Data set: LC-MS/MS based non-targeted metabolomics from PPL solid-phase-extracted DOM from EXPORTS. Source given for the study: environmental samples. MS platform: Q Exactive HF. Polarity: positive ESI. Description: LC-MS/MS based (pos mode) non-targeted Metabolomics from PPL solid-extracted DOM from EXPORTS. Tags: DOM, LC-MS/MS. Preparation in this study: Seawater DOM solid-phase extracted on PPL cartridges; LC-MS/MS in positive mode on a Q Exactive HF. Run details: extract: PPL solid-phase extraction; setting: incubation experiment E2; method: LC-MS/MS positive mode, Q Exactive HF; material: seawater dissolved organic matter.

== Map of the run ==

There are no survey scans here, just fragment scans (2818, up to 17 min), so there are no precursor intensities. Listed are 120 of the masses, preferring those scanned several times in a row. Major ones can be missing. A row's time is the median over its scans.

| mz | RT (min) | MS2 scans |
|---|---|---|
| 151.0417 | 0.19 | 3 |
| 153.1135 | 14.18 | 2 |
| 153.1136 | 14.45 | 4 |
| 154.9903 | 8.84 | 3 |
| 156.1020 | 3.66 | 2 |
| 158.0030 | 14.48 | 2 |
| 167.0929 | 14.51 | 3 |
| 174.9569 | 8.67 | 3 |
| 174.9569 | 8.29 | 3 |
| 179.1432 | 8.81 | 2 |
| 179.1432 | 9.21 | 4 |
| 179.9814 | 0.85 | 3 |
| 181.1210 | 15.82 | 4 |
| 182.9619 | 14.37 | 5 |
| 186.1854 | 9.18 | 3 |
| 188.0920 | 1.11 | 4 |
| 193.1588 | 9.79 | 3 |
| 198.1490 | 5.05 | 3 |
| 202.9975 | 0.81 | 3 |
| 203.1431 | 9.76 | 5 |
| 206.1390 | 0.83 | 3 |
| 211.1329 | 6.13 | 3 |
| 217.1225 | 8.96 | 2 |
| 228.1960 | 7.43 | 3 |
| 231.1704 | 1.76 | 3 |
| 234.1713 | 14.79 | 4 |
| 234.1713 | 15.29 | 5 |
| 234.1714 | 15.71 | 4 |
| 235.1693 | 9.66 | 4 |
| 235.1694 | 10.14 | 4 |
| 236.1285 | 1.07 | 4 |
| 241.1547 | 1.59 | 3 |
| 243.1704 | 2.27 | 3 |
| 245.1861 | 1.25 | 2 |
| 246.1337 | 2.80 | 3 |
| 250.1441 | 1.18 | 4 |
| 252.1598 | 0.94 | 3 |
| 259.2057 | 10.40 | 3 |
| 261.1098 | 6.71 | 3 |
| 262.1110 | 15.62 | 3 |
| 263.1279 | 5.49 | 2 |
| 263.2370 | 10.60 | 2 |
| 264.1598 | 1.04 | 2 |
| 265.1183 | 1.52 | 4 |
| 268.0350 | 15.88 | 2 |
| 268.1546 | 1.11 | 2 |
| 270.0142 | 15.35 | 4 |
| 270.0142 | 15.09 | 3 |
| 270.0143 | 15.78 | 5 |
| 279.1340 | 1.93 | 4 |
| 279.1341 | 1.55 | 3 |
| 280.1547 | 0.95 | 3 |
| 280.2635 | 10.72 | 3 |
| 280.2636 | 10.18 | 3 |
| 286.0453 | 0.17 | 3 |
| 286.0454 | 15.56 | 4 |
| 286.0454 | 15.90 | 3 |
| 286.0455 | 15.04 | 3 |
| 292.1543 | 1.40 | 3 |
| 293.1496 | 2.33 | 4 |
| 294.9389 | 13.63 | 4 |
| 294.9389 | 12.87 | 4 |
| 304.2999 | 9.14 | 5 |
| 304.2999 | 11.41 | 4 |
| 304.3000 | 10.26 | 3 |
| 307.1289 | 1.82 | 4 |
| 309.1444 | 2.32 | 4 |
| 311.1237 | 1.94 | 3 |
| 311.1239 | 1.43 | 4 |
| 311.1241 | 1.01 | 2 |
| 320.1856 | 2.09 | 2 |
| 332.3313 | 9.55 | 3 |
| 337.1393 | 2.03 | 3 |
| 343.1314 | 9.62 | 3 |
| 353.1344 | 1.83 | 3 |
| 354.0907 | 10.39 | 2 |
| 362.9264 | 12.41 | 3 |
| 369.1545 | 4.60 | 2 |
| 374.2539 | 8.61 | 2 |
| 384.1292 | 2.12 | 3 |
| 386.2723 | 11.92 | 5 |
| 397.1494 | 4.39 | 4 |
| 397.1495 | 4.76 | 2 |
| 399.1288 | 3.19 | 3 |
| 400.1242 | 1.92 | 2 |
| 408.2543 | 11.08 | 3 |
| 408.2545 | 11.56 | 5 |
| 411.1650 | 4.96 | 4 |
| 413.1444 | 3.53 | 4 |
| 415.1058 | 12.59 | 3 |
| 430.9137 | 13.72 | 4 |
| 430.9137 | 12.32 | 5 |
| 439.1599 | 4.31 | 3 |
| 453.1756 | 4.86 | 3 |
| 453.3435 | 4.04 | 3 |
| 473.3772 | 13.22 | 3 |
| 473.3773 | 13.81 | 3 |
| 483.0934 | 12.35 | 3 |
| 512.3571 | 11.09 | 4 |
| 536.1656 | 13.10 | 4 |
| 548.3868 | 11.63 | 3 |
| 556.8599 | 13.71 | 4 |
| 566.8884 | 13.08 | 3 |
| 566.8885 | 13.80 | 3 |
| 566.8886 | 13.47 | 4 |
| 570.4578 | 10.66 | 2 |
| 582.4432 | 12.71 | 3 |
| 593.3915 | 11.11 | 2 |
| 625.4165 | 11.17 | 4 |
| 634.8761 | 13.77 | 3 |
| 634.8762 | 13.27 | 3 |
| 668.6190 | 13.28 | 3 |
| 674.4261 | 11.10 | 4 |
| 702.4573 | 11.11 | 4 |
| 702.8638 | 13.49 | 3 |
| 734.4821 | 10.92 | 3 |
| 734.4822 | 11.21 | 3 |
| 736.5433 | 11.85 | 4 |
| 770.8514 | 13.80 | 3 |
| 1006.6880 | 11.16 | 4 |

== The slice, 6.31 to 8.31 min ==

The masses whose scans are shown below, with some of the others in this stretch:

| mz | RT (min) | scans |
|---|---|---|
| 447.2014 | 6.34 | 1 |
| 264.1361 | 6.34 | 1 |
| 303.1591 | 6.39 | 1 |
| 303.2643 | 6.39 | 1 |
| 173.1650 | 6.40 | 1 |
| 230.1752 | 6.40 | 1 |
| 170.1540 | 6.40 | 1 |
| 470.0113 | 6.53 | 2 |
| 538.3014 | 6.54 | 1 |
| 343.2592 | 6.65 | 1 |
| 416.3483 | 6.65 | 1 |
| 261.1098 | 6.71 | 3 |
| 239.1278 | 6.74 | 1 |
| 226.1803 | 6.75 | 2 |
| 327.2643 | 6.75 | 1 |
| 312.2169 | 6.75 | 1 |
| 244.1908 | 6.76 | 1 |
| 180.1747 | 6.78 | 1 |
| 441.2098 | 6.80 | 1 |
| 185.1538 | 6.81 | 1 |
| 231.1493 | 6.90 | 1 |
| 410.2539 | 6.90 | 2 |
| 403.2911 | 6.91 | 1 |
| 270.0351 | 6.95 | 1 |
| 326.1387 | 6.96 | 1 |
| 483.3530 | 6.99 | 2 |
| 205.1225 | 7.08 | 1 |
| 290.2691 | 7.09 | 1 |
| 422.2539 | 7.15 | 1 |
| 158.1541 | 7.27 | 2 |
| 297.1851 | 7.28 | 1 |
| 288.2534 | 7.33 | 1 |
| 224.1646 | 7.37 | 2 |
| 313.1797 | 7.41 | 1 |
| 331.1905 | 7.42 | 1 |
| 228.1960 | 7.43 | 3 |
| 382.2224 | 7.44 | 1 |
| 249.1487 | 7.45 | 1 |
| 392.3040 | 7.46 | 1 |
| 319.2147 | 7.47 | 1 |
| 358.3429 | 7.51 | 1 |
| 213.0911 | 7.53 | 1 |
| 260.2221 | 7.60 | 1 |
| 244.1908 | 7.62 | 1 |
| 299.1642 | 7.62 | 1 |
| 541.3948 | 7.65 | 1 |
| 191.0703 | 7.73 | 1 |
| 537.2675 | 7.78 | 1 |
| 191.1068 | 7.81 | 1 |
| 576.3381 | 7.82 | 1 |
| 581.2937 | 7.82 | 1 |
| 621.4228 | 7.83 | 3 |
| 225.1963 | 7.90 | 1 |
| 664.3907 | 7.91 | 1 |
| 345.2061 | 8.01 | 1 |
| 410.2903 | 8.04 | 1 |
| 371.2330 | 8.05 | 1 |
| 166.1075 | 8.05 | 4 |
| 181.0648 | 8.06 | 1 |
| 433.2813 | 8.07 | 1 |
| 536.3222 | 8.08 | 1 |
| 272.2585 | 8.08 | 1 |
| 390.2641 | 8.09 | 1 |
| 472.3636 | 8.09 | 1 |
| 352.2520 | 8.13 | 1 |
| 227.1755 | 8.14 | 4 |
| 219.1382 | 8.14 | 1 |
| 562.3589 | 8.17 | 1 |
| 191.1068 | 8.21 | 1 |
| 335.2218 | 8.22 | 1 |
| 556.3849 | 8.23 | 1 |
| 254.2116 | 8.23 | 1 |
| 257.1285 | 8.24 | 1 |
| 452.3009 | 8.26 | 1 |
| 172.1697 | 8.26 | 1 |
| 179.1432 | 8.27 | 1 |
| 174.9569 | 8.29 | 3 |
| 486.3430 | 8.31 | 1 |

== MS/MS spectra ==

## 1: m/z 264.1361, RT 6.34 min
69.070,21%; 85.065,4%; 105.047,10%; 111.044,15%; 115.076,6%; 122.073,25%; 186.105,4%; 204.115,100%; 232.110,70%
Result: Tentative composition C12H23ClNO3+.
Peaks:
- 232.110 = C11H19ClNO2+
- 204.115 = C10H19ClNO+
- 122.073 = C5H13ClN+
- 115.076 = C6H11O2+
- 111.044 = C6H7O2+
- 105.047 = C5H10Cl+
- 85.065 = C5H9O+
- 69.070 = C5H9+

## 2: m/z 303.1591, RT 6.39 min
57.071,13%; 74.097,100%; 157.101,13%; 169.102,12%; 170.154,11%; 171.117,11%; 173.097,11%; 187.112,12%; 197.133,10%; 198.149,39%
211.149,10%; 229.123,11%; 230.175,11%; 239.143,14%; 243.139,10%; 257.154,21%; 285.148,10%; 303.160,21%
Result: Composition C18H23O4+; not identified further.

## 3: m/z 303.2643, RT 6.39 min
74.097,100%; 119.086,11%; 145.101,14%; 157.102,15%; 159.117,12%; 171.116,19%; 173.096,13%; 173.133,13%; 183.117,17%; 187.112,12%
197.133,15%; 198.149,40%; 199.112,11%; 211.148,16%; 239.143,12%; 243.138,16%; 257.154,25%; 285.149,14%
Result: Tentative composition C16H35N2O3+. This ion alone may not settle the call. Some main peaks are unassigned, so the spectrum may be mixed.

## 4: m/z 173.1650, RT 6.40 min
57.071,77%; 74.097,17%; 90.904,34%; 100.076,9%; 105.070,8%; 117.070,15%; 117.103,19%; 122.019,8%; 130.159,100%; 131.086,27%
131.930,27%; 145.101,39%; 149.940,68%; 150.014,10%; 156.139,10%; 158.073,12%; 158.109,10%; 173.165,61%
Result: Tentatively 1,1-dibutylurea, CCCCN(CCCC)C(N)=O or a related isomer (C9H20N2O, [M+H]+).

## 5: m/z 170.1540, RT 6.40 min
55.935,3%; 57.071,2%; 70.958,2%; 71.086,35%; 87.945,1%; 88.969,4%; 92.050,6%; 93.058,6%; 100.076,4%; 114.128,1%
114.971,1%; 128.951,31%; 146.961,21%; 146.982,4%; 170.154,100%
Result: Composition C10H20NO+; not identified further. Possibly formed in the source.

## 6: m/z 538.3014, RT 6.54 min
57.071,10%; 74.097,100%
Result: Low-mass fragments fit 74.097 C4H12N+, 57.071 C4H9+. Formula: undetermined. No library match.

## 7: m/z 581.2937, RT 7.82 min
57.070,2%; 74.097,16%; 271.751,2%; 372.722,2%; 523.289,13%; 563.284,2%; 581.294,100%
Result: Composition C28H46NaO11+; not identified further. This ion alone may not settle the call.

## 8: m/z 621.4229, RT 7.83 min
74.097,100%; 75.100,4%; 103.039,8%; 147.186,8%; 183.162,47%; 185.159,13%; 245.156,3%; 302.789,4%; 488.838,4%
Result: Low-mass fragments fit 103.039 C4H7O3+, 74.097 C4H12N+. Formula: undetermined. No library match.

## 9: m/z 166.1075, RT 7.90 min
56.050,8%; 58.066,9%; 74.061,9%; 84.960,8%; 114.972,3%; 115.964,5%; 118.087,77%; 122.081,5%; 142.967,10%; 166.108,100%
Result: Composition C6H16NO4+; not identified further.
Structure candidates for C6H15NO4 [M+H]+, most likely first:
- 2-hydroxy-N,N-bis(2-hydroxyethyl)ethanamine oxide, [O-][N+](CCO)(CCO)CCO, p=0.48
- something else, p=0.52
Peaks:
- 166.108 = precursor
- 122.081 = C4H12NO3+
- 118.087 = C5H12NO2+
- 74.061 = C3H8NO+
- 58.066 = C3H8N+
- 56.050 = C3H6N+

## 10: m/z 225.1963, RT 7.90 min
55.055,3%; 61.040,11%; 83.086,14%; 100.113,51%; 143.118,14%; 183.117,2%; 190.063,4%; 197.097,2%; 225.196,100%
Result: [M+H]+ of C13H24N2O: Dicyclohexylurea, O=C(NC1CCCCC1)NC1CCCCC1. Likely class: Organic carbonic acids and derivatives.
Structure candidates for C13H24N2O [M+H]+, most likely first:
- Dicyclohexylurea, O=C(NC1CCCCC1)NC1CCCCC1, p=0.98
- something else, p=0.02
Peaks:
- 225.196 = precursor
- 143.118 = C7H15N2O+ (piece *NC(=O)NC1CCCCC1)
- 100.113 = C6H14N+ (piece *NC1CCCCC1)
- 83.086 = C6H11+ (piece *C1CCCCC1)
- 55.055 = C4H7+

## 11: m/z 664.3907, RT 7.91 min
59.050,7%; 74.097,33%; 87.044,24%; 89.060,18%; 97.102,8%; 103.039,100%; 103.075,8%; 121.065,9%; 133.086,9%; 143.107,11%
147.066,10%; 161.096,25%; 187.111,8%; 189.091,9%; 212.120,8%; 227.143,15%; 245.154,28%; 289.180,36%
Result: Composition C32H58NO13+; not identified further.
Peaks:
- 289.180 = C18H25O3+
- 245.154 = C16H21O2+
- 227.143 = C16H19O+
- 189.091 = C12H13O2+
- 161.096 = C11H13O+
- 147.066 = C6H11O4+
- 143.107 = C8H15O2+
- 133.086 = C6H13O3+
- 121.065 = C8H9O+
- 103.075 = C5H11O2+
- 103.039 = C4H7O3+
- 97.102 = C7H13+
- 89.060 = C4H9O2+
- 87.044 = C4H7O2+
- 59.050 = C3H7O+

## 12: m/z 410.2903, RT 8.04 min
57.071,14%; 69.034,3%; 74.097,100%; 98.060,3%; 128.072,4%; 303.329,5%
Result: Tentative composition C23H40NO5+.
Peaks:
- 74.097 = C4H12N+
- 57.071 = C4H9+

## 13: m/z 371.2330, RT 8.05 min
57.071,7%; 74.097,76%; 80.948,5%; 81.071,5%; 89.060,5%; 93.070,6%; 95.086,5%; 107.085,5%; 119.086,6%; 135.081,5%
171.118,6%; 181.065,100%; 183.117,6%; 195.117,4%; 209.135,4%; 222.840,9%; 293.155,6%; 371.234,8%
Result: Tentative composition C22H31N2O3+.
Peaks:
- 371.234 = precursor
- 293.155 = C20H21O2+
- 195.117 = C15H15+
- 183.117 = C14H15+
- 181.065 = C13H9O+
- 171.118 = C13H15+
- 135.081 = C9H11O+
- 119.086 = C9H11+
- 107.085 = C8H11+
- 95.086 = C7H11+
- 93.070 = C7H9+
- 81.071 = C6H9+
- 74.097 = C4H12N+
- 57.071 = C4H9+

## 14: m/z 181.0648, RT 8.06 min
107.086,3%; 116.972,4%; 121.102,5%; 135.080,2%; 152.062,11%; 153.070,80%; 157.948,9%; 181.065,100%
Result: C13H9O+; most likely C13H8O as [M+H]+. No structure assigned. This scan alone may not settle the call.
Structure candidates for C13H8O [M+H]+, most likely first:
- Fluorenone, O=C1c2ccccc2-c2ccccc21, p=0.43
- Phenalen-1-one, O=C1C=Cc2cccc3cccc1c23, p=0.08
- 2-phenylbicyclo[4.1.0]hepta-1(6),2,4-trien-7-one, O=c1c2cccc(-c3ccccc3)c12, p=0.03
- something else, p=0.46
Peaks:
- 181.065 = precursor
- 153.070 = C12H9+
- 152.062 = C12H8+•

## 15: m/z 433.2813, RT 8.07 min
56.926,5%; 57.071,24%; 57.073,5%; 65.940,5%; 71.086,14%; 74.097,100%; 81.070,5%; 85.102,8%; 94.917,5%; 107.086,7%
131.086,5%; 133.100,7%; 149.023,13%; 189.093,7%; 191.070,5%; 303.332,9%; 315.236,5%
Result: Low-mass fragments fit 131.086 C10H11+, 107.086 C8H11+, 85.102 C6H13+, 81.070 C6H9+, 74.097 C4H12N+, 71.086 C5H11+. Formula: undetermined. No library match.

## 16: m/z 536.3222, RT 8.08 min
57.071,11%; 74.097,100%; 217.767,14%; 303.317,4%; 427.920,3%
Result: Low-mass fragments fit 74.097 C4H12N+, 57.071 C4H9+. Tentative formulas, best first: C29H46NO8+, score 0.50. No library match.

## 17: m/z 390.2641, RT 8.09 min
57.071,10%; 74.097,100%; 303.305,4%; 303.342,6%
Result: Tentative composition C23H36NO4+. This ion alone may not settle the call.
Peaks:
- 74.097 = C4H12N+
- 57.071 = C4H9+

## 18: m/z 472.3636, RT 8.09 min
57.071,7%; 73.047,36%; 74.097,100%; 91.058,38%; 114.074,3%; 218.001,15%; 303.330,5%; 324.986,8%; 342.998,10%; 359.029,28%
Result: Low-mass fragments fit 74.097 C4H12N+, 57.071 C4H9+. Formula: undetermined. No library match.

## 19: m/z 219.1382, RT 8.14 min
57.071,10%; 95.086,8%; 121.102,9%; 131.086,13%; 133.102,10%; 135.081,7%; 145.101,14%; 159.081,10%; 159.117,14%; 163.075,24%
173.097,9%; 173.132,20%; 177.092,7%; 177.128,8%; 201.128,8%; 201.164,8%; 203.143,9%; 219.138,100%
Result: Composition C14H19O2+; not identified further.
Peaks:
- 219.138 = precursor
- 201.128 = C14H17O+
- 177.128 = C12H17O+
- 177.092 = C11H13O2+
- 173.132 = C13H17+
- 173.097 = C12H13O+
- 163.075 = C10H11O2+
- 159.117 = C12H15+
- 159.081 = C11H11O+
- 145.101 = C11H13+
- 135.081 = C9H11O+
- 133.102 = C10H13+
- 131.086 = C10H11+
- 121.102 = C9H13+
- 95.086 = C7H11+
- 57.071 = C4H9+

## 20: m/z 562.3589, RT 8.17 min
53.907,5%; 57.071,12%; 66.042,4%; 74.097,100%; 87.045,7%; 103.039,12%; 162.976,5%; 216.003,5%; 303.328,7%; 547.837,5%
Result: Tentative composition C28H52NO10+. This scan alone may not settle the call.
Peaks:
- 103.039 = C4H7O3+
- 87.045 = C4H7O2+
- 57.071 = C4H9+

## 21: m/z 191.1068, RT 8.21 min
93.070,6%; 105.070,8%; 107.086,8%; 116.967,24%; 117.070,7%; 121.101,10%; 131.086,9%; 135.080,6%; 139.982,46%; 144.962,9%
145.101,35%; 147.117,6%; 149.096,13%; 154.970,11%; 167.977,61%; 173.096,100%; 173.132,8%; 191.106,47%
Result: Composition C12H15O2+; not identified further.
Structure candidates for C12H14O2 [M+H]+, most likely first:
- Ligustilide, CCCC=C1OC(=O)C2=C1CCC=C2, p=0.14
- something else, p=0.86
Peaks:
- 191.106 = precursor
- 173.096 = C12H13O+
- 149.096 = C10H13O+
- 147.117 = C11H15+
- 145.101 = C11H13+
- 135.080 = C9H11O+
- 131.086 = C10H11+
- 121.101 = C9H13+
- 117.070 = C9H9+
- 107.086 = C8H11+
- 105.070 = C8H9+
- 93.070 = C7H9+

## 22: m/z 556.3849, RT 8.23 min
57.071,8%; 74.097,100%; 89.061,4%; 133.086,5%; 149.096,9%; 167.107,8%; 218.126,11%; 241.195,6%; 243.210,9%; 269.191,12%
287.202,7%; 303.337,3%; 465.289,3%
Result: Low-mass fragments fit 149.096 C10H13O+, 133.086 C6H13O3+, 74.097 C4H12N+. Formula: undetermined. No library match.

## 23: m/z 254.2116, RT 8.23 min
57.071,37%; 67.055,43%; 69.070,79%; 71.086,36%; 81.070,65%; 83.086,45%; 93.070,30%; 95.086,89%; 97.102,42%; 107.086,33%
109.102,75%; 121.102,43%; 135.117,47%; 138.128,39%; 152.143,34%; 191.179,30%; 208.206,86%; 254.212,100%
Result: Composition C15H28NO2+; not identified further.
Peaks:
- 254.212 = precursor
- 208.206 = C14H26N+
- 191.179 = C14H23+
- 152.143 = C10H18N+
- 138.128 = C9H16N+
- 135.117 = C10H15+
- 121.102 = C9H13+
- 109.102 = C8H13+
- 107.086 = C8H11+
- 97.102 = C7H13+
- 95.086 = C7H11+
- 93.070 = C7H9+
- 83.086 = C6H11+
- 81.070 = C6H9+
- 71.086 = C5H11+
- 69.070 = C5H9+
- 67.055 = C5H7+
- 57.071 = C4H9+

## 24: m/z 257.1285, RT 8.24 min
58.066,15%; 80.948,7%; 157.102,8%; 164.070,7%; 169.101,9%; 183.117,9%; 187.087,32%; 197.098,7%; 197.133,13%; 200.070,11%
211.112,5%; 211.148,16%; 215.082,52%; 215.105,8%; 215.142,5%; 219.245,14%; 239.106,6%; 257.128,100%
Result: Composition C15H17N2O2+; not identified further.
Peaks:
- 257.128 = precursor
- 215.082 = C12H11N2O2+
- 200.070 = C12H10NO2+
- 197.098 = C14H13O+
- 187.087 = C11H11N2O+
- 183.117 = C14H15+
- 169.101 = C13H13+
- 164.070 = C9H10NO2+
- 157.102 = C12H13+
- 58.066 = C3H8N+

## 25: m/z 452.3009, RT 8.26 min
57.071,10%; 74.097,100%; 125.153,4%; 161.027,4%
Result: Tentative composition C25H42NO6+. This scan alone may not settle the call.
Peaks:
- 74.097 = C4H12N+
- 57.071 = C4H9+

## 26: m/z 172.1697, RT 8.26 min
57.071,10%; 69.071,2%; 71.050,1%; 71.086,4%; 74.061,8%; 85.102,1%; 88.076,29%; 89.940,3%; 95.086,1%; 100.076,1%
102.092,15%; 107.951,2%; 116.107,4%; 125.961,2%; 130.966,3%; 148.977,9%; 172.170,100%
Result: C10H22NO+; most likely C10H21NO as [M+H]+. No structure assigned. Likely class: Fatty Acyls.
Structure candidates for C10H21NO [M+H]+, most likely first:
- Decanamide, CCCCCCCCCC(N)=O, p=0.49
- something else, p=0.51
Peaks:
- 172.170 = precursor
- 116.107 = C6H14NO+
- 102.092 = C5H12NO+
- 88.076 = C4H10NO+
- 85.102 = C6H13+
- 74.061 = C3H8NO+
- 71.086 = C5H11+
- 71.050 = C4H7O+
- 69.071 = C5H9+
- 57.071 = C4H9+

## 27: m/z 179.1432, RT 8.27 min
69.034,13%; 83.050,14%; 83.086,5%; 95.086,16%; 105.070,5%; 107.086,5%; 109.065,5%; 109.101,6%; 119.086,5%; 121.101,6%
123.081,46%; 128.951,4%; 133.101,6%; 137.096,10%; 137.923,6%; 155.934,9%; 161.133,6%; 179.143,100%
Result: C12H19O+; most likely C12H18O as [M+H]+. No structure assigned.
Peaks:
- 179.143 = precursor
- 161.133 = C12H17+
- 137.096 = C9H13O+
- 133.101 = C10H13+
- 123.081 = C8H11O+
- 121.101 = C9H13+
- 119.086 = C9H11+
- 109.101 = C8H13+
- 109.065 = C7H9O+
- 107.086 = C8H11+
- 105.070 = C8H9+
- 95.086 = C7H11+
- 83.086 = C6H11+
- 83.050 = C5H7O+
- 69.034 = C4H5O+

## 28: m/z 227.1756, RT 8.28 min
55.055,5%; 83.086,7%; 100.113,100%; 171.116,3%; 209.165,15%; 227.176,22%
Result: [M+H]+ of C12H22N2O2; best candidate, uncertain: 1,8-diazacyclotetradecane-2,7-dione, O=C1CCCCC(=O)NCCCCCCN1.
Structure candidates for C12H22N2O2 [M+H]+, most likely first:
- 1,8-diazacyclotetradecane-2,7-dione, O=C1CCCCC(=O)NCCCCCCN1, p=0.62
- something else, p=0.38
Peaks:
- 227.176 = precursor
- 209.165 = C12H21N2O+
- 100.113 = C6H14N+
- 83.086 = C6H11+
- 55.055 = C4H7+

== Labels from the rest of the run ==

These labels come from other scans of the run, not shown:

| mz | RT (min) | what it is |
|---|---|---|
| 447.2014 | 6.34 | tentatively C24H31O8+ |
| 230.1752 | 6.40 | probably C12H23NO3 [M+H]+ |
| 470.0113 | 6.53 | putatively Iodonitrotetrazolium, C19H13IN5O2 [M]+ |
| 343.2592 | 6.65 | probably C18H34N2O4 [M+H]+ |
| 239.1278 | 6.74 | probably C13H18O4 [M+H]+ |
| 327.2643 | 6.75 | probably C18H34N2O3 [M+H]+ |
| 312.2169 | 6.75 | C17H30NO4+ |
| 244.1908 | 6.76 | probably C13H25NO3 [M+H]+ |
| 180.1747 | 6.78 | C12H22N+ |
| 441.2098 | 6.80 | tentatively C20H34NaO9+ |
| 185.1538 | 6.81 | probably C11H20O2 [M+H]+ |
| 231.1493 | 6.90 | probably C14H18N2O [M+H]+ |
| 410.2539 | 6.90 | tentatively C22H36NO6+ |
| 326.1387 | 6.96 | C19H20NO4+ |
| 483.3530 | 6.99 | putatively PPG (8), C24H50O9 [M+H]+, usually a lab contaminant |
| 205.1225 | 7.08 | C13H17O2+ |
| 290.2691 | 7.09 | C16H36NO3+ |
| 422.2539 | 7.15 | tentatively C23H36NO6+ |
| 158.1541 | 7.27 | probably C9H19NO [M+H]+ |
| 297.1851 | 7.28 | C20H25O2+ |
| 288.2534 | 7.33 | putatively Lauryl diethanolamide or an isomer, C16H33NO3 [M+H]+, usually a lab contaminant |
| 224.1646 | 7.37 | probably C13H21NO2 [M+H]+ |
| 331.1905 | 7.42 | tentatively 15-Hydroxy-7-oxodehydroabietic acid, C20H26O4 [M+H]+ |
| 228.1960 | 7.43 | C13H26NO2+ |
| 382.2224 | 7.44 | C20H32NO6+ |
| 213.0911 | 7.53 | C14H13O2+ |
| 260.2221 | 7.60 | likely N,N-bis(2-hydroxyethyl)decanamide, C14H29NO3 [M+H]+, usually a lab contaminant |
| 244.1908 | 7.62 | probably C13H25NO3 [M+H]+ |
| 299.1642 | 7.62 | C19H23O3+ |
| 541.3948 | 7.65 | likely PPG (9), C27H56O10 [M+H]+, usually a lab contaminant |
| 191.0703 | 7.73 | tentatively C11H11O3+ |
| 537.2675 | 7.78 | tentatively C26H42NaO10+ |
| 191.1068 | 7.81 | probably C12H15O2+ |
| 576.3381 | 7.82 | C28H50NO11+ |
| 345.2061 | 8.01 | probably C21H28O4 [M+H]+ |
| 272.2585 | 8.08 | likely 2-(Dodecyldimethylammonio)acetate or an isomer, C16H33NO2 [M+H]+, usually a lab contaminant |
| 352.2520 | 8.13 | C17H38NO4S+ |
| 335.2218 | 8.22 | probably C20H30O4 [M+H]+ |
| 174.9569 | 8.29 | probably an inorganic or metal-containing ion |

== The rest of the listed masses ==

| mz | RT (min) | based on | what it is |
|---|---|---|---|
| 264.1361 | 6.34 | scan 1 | tentatively C12H23ClNO3+ |
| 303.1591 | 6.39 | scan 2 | probably C18H23O4+ |
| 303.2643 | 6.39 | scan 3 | tentatively C16H35N2O3+ (the spectrum may be mixed) |
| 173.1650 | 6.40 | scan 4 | tentatively 1,1-dibutylurea or an isomer, C9H20N2O [M+H]+ |
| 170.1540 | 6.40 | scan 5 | probably C10H20NO+ |
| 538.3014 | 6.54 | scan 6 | unknown |
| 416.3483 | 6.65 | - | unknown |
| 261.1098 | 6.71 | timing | probably [M+Na]+ of the molecule that gives 239.1278 (C13H18O4) |
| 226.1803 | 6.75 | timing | probably [M+H-H2O]+ of the molecule that gives 244.1908 (C13H25NO3) |
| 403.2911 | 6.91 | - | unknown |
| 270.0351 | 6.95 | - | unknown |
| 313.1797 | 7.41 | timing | probably [M+H-H2O]+ of the molecule that gives 331.1905 (tentatively 15-Hydroxy-7-oxodehydroabietic acid) |
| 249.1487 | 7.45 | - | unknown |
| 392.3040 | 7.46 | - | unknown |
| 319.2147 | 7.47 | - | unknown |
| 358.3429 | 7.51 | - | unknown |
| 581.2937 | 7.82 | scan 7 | probably C28H46NaO11+ |
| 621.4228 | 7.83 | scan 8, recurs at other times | unknown (perhaps background, or a peak's tail) |
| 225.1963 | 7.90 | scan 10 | Dicyclohexylurea, C13H24N2O [M+H]+, usually a lab contaminant |
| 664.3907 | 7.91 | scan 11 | C32H58NO13+ |
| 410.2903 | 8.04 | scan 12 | tentatively C23H40NO5+ |
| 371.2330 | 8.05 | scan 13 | tentatively C22H31N2O3+ |
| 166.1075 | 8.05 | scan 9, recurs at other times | C6H16NO4+ (perhaps background, or a peak's tail) |
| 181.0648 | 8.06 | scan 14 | probably C13H8O [M+H]+ |
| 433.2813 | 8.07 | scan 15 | unknown |
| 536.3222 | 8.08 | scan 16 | unknown |
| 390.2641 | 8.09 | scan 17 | tentatively C23H36NO4+ |
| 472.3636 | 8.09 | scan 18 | unknown |
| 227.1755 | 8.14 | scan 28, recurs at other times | tentatively 1,8-diazacyclotetradecane-2,7-dione, C12H22N2O2 [M+H]+, usually a lab contaminant (perhaps background, or a peak's tail) |
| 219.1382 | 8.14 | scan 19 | C14H19O2+ |
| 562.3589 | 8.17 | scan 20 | tentatively C28H52NO10+ |
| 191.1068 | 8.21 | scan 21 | C12H15O2+ |
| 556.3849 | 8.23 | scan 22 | unknown |
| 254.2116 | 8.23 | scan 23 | C15H28NO2+ |
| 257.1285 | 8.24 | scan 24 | C15H17N2O2+ |
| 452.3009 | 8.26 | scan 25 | tentatively C25H42NO6+ |
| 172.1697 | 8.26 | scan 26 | probably C10H21NO [M+H]+ |
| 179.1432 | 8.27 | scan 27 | probably C12H18O [M+H]+ |
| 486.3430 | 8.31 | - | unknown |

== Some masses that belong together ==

- At 6.74 min, 2 masses probably come from one molecule, C13H18O4: 239.1278 [M+H]+ and 261.1098 [M+Na]+.
- At 6.76 min, 2 masses probably come from one molecule, C13H25NO3: 244.1908 [M+H]+ and 226.1803 [M+H-H2O]+.
- At 7.42 min, 2 masses probably come from one molecule, tentatively 15-Hydroxy-7-oxodehydroabietic acid (C20H26O4): 331.1905 [M+H]+ and 313.1797 [M+H-H2O]+.